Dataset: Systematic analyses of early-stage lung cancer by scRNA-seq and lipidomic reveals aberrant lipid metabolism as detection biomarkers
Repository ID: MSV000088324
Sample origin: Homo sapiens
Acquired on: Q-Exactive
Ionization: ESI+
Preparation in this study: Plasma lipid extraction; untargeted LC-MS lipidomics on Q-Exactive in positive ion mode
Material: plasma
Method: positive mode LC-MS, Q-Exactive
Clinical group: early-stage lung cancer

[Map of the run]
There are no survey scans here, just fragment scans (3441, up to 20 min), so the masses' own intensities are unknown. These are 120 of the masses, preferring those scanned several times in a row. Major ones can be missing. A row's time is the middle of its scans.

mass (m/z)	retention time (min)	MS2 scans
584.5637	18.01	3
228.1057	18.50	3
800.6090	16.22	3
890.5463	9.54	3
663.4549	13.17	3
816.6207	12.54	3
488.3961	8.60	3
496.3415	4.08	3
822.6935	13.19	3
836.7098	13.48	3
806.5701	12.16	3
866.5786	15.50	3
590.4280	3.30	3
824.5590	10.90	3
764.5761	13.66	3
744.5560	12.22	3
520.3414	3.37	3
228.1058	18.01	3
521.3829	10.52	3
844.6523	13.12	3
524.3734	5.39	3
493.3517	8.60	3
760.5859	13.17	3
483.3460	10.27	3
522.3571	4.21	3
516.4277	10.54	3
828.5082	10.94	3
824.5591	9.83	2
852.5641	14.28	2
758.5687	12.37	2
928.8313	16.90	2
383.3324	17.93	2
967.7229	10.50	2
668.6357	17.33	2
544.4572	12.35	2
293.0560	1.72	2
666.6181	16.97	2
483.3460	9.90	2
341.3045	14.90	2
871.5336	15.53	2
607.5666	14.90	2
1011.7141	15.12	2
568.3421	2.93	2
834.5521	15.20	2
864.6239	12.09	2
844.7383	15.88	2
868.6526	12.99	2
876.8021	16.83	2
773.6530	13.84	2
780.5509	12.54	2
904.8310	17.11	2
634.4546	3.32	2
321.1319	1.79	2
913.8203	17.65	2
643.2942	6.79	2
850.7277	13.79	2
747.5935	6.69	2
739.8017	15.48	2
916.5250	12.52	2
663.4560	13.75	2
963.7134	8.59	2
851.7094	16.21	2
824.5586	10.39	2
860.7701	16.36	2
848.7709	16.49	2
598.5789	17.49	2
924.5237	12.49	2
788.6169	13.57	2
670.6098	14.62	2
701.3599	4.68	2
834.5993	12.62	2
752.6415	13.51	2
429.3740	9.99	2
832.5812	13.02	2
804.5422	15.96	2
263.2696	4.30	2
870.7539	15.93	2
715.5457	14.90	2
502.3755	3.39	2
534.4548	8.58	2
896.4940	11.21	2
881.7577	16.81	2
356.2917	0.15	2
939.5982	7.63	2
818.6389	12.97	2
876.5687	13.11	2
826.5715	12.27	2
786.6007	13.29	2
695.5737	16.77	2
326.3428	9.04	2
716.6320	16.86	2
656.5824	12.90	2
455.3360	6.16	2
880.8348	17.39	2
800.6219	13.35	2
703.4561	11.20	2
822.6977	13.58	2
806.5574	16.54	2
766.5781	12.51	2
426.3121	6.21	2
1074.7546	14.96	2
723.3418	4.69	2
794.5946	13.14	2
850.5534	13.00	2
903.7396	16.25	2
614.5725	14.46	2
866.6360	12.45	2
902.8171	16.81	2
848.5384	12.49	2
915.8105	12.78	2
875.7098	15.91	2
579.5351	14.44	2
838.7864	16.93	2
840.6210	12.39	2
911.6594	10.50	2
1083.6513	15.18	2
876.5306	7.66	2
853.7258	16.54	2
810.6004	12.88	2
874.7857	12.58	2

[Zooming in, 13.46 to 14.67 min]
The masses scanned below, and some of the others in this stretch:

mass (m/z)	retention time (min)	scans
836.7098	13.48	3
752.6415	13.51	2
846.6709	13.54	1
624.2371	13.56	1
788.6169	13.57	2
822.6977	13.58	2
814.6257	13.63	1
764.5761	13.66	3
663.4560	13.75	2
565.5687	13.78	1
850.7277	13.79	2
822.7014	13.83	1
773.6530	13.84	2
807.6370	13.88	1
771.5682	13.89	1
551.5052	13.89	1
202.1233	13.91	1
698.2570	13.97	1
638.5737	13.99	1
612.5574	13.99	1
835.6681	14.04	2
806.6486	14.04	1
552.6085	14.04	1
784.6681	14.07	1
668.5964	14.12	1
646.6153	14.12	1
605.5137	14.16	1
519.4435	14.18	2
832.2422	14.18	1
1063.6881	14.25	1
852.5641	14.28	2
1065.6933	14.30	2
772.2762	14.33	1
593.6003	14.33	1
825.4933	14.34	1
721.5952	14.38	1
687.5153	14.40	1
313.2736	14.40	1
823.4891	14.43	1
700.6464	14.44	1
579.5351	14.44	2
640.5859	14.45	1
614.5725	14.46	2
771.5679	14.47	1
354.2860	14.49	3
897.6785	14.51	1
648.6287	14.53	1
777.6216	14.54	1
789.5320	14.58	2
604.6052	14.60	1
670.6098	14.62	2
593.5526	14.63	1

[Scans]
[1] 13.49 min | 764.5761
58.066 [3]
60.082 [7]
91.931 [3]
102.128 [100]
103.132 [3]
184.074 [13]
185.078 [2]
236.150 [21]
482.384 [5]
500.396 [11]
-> Low-mass fragments fit 102.128 C6H16N+, 60.082 C3H10N+.

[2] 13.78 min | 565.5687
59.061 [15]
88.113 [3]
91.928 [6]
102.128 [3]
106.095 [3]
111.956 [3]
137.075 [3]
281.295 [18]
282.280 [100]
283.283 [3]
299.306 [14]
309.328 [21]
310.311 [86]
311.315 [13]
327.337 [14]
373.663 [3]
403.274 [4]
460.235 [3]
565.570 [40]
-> [M+H]+ of C36H72N2O2; probably N-[2-(hexadecanoylamino)ethyl]octadecanamide, CCCCCCCCCCCCCCCCCC(=O)NCCNC(=O)CCCCCCCCCCCCCCC or a near isomer. (p = 0.73).
Annotated peaks:
  59.061 C2H7N2+
  281.295 C18H37N2+
  282.280 C18H36NO+
  299.306 C18H39N2O+
  309.328 C20H41N2+
  310.311 C20H40NO+
  327.337 C20H43N2O+
  565.570 C36H73N2O2+ precursor

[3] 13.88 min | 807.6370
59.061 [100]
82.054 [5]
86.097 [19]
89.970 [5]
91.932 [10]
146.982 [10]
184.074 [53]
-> Likely formula C45H89N2O6P ([M+Na]+, ion C45H89N2NaO6P+). (p = 0.70).
Annotated peaks:
  59.061 C2H7N2+
  86.097 C5H12N+
  146.982 C2H5NaO4P+

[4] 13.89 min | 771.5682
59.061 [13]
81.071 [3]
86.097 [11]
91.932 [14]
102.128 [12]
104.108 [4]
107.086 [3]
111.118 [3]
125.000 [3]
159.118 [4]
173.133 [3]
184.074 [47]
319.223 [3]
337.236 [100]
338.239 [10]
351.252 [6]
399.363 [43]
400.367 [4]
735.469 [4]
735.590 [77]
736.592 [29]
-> Neutral losses: HCl to 735.590. Low-mass fragments fit 102.128 C6H16N+, 86.097 C5H12N+, 59.061 C2H7N2+.

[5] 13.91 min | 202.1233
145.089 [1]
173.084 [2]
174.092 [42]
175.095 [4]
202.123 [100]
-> [M+H]+ of C13H15NO; best candidate, uncertain: 6-ethoxy-2,4-dimethylquinoline, CCOc1ccc2nc(C)cc(C)c2c1. (p = 0.67). Likely class: Quinolines and derivatives.
Annotated peaks:
  174.092 C11H12NO+
  202.123 C13H16NO+ precursor
Possible structures for C13H15NO [M+H]+ (probability):
  6-ethoxy-2,4-dimethylquinoline, CCOc1ccc2nc(C)cc(C)c2c1 (0.67)
  none of these (0.33)

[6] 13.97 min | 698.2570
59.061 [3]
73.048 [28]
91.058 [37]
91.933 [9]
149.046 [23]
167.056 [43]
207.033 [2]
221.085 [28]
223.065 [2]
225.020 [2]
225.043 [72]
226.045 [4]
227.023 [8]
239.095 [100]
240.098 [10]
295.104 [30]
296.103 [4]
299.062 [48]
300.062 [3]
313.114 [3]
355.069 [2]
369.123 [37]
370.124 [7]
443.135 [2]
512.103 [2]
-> Likely siloxane background ion. (p = 0.95)

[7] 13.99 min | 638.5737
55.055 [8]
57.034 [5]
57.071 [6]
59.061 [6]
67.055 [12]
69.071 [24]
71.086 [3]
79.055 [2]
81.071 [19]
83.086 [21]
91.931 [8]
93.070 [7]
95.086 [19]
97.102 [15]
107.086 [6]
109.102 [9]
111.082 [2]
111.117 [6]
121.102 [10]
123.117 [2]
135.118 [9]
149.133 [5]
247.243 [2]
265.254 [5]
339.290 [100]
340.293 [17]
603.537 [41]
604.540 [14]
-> The fragments point to diacylglycerol: DG 18:1_18:1, C39H72O5, [M+NH4]+.
Annotated peaks:
  55.055 C4H7+
  57.034 C3H5O+
  57.071 C4H9+
  67.055 C5H7+
  69.071 C5H9+
  81.071 C6H9+
  83.086 C6H11+
  93.070 C7H9+
  95.086 C7H11+
  97.102 C7H13+
  107.086 C8H11+
  109.102 C8H13+
  111.117 C8H15+
  121.102 C9H13+
  135.118 C10H15+
  149.133 C11H17+
  265.254 C18H33O+
  339.290 C21H39O3+
  603.537 C39H71O4+

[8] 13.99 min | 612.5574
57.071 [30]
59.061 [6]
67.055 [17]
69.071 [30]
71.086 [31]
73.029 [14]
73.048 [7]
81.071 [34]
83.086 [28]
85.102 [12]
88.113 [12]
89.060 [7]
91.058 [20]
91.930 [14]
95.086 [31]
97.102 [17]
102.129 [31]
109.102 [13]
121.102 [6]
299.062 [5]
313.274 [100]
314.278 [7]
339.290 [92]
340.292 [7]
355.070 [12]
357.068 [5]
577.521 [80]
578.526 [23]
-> The ion is C37H74NO5+. (p = 1.00). Likely class: Glycerolipids.
Annotated peaks:
  57.071 C4H9+
  67.055 C5H7+
  69.071 C5H9+
  71.086 C5H11+
  73.029 C3H5O2+
  81.071 C6H9+
  83.086 C6H11+
  85.102 C6H13+
  95.086 C7H11+
  97.102 C7H13+
  109.102 C8H13+
  121.102 C9H13+
  313.274 C19H37O3+
  339.290 C21H39O3+
  577.521 C37H69O4+

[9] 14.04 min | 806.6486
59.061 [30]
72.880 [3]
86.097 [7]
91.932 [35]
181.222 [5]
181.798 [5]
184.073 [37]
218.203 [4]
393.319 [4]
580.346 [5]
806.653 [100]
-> Low-mass fragments fit 86.097 C5H12N+, 59.061 C2H7N2+.

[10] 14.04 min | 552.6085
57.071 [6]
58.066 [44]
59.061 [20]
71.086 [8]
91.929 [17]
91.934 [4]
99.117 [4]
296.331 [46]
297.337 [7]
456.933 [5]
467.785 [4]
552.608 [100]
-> The ion is C37H78NO+. (p = 0.94).
Annotated peaks:
  57.071 C4H9+
  58.066 C3H8N+
  71.086 C5H11+
  99.117 C7H15+
  296.331 C20H42N+
  552.608 C37H78NO+ precursor

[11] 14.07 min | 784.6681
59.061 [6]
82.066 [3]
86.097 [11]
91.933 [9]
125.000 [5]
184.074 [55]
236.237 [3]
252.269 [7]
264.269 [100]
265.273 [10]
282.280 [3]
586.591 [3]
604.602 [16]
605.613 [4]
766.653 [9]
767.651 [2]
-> hexosylceramide; HexCer 18:1;O2/22:0; C46H89NO8; [M+H]+. Double-bond positions are not determined.
Annotated peaks:
  252.269 C17H34N+
  264.269 C18H34N+
  604.602 C40H78NO2+
  766.653 C46H88NO7+

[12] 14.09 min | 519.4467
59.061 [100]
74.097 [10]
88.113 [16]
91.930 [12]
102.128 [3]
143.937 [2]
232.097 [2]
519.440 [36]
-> Low-mass fragments fit 88.113 C5H14N+, 74.097 C4H12N+, 59.061 C2H7N2+.

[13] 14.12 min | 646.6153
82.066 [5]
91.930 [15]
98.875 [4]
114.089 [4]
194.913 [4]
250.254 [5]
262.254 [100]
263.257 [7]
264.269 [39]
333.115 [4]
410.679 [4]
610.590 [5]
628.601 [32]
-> Lipid Cer 42:3;O2 (C42H79NO3, [M+H]+); chains and positions are not fixed. (p = 0.95).
Annotated peaks:
  82.066 C5H8N+
  250.254 C17H32N+
  262.254 C18H32N+
  264.269 C18H34N+
  610.590 C42H76NO+
  628.601 C42H78NO2+

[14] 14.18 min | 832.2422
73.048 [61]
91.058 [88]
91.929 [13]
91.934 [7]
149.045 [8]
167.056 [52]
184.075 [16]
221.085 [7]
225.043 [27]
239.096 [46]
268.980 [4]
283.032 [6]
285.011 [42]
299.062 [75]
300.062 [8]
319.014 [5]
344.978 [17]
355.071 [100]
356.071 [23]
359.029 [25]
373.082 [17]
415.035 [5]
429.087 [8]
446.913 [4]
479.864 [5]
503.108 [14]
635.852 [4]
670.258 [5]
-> Likely siloxane background ion. (p = 0.95)

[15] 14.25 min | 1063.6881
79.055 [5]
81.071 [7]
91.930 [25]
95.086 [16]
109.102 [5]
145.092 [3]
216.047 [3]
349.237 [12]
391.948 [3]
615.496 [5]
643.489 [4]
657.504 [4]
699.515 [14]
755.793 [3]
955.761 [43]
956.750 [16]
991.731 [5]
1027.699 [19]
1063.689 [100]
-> Low-mass fragments fit 109.102 C8H13+, 95.086 C7H11+, 81.071 C6H9+, 79.055 C6H7+.

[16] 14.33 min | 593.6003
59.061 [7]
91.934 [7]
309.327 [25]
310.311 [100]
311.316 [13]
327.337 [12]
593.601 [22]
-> [M+H]+ of C38H76N2O2; probably CCCCCCCCCCCCCCCCCC(=O)NCCNC(=O)CCCCCCCCCCCCCCCCC or a near isomer. (p = 0.75).
Annotated peaks:
  59.061 C2H7N2+
  309.327 C20H41N2+
  310.311 C20H40NO+
  327.337 C20H43N2O+
  593.601 C38H77N2O2+ precursor

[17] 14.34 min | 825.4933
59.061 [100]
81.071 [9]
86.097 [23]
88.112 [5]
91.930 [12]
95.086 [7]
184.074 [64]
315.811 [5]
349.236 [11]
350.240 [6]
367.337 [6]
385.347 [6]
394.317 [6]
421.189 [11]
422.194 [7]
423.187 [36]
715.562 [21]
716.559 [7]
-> Low-mass fragments fit 95.086 C7H11+, 86.097 C5H12N+, 81.071 C6H9+, 59.061 C2H7N2+.

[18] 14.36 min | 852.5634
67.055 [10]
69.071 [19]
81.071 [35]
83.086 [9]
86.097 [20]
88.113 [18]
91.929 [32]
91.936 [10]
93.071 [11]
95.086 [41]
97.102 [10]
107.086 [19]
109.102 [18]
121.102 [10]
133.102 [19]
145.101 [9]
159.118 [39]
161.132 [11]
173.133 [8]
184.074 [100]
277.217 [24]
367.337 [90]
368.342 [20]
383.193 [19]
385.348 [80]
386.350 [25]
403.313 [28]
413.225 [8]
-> Low-mass fragments fit 173.133 C13H17+, 159.118 C12H15+, 133.102 C10H13+, 121.102 C9H13+, 109.102 C8H13+, 107.086 C8H11+, 97.102 C7H13+, 95.086 C7H11+, 93.071 C7H9+, 88.113 C5H14N+, 86.097 C5H12N+, 83.086 C6H11+, 81.071 C6H9+, 69.071 C5H9+, 67.055 C5H7+.

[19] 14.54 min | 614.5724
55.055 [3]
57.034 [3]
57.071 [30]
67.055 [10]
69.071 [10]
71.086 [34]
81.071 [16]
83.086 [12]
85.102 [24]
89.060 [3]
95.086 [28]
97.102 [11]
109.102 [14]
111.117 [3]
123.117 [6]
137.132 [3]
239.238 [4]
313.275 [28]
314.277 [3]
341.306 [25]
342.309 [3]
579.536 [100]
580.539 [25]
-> Fragments are those of a diacylglycerol. Mass fits DG 16:0_18:0, C37H72O5, as [M+NH4]+.
Annotated peaks:
  57.071 C4H9+
  67.055 C5H7+
  69.071 C5H9+
  71.086 C5H11+
  81.071 C6H9+
  83.086 C6H11+
  85.102 C6H13+
  95.086 C7H11+
  97.102 C7H13+
  109.102 C8H13+
  123.117 C9H15+
  313.275 C19H37O3+
  341.306 C21H41O3+
  579.536 C37H71O4+

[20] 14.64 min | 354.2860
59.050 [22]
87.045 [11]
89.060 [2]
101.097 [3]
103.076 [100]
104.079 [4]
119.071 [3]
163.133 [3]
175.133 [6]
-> Likely formula C17H36O6 ([M+NH4]+, ion C17H40NO6+). (p = 0.95).
Annotated peaks:
  59.050 C3H7O+
  87.045 C4H7O2+
  103.076 C5H11O2+
  175.133 C9H19O3+
Possible structures for C17H36O6 [M+NH4]+ (probability):
  CCCCOCCOCCOCOCCOCCOCCCC (0.42)
  none of these (0.58)

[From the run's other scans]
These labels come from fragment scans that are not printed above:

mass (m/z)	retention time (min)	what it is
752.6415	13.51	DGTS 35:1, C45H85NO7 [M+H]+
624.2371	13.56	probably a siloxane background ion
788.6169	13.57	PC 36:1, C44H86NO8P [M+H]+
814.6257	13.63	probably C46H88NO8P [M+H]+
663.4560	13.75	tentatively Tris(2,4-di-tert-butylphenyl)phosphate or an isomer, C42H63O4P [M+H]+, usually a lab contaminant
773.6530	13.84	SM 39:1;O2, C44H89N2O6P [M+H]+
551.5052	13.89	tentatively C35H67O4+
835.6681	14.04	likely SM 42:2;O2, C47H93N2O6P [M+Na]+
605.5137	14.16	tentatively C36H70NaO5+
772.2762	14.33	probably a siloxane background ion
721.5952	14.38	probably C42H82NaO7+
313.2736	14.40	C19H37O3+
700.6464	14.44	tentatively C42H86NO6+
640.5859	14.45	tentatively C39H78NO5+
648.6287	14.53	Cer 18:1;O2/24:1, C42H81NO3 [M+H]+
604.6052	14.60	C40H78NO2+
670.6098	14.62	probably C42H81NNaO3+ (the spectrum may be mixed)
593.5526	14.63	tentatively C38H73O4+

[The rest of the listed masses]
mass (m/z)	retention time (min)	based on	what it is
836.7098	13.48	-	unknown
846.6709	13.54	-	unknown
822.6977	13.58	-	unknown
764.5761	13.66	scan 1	unknown
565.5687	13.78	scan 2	likely N-[2-(hexadecanoylamino)ethyl]octadecanamide or an isomer, C36H72N2O2 [M+H]+, usually a lab contaminant
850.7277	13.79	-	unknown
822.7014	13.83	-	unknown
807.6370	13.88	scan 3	probably C45H89N2O6P [M+Na]+
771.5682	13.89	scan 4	unknown
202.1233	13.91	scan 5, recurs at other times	tentatively 6-ethoxy-2,4-dimethylquinoline, C13H15NO [M+H]+ (perhaps background, or a peak's tail)
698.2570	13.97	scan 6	probably a siloxane background ion
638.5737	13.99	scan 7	DG 18:1_18:1, C39H72O5 [M+NH4]+
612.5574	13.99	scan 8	C37H74NO5+
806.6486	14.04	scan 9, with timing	probably [M+Na]+ of the molecule that gives 784.6681 (HexCer 18:1;O2/22:0)
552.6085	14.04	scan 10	C37H78NO+
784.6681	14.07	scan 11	HexCer 18:1;O2/22:0, C46H89NO8 [M+H]+
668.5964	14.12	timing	probably [M+Na]+ of the molecule that gives 646.6153 (Cer 42:3;O2)
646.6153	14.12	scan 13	Cer 42:3;O2, C42H79NO3 [M+H]+
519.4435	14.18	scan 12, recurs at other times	unknown (perhaps background, or a peak's tail)
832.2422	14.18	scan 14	probably a siloxane background ion
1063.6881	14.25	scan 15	unknown
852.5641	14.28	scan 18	unknown
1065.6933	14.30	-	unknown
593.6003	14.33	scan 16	likely CCCCCCCCCCCCCCCCCC(=O)NCCNC(=O)CCCCCCCCCCCCCCCCC or an isomer, C38H76N2O2 [M+H]+, usually a lab contaminant
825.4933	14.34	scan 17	unknown
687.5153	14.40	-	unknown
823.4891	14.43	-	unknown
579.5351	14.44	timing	probably [M+H-H2O]+ of the molecule that gives 614.5725 (DG 16:0_18:0)
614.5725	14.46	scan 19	DG 16:0_18:0, C37H72O5 [M+NH4]+
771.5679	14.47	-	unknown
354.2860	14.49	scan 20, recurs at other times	probably C17H36O6 [M+NH4]+ (perhaps background, or a peak's tail)
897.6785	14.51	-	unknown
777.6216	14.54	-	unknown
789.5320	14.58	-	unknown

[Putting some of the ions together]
- At 14.07 min, 2 masses probably come from one molecule, HexCer 18:1;O2/22:0 (C46H89NO8): 784.6681 [M+H]+ and 806.6486 [M+Na]+.
- At 14.12 min, 2 masses probably come from one molecule, Cer 42:3;O2 (C42H79NO3): 646.6153 [M+H]+ and 668.5964 [M+Na]+.
- At 14.46 min, 2 masses probably come from one molecule, DG 16:0_18:0 (C37H72O5): 614.5725 [M+NH4]+ and 579.5351 [M+H-H2O]+.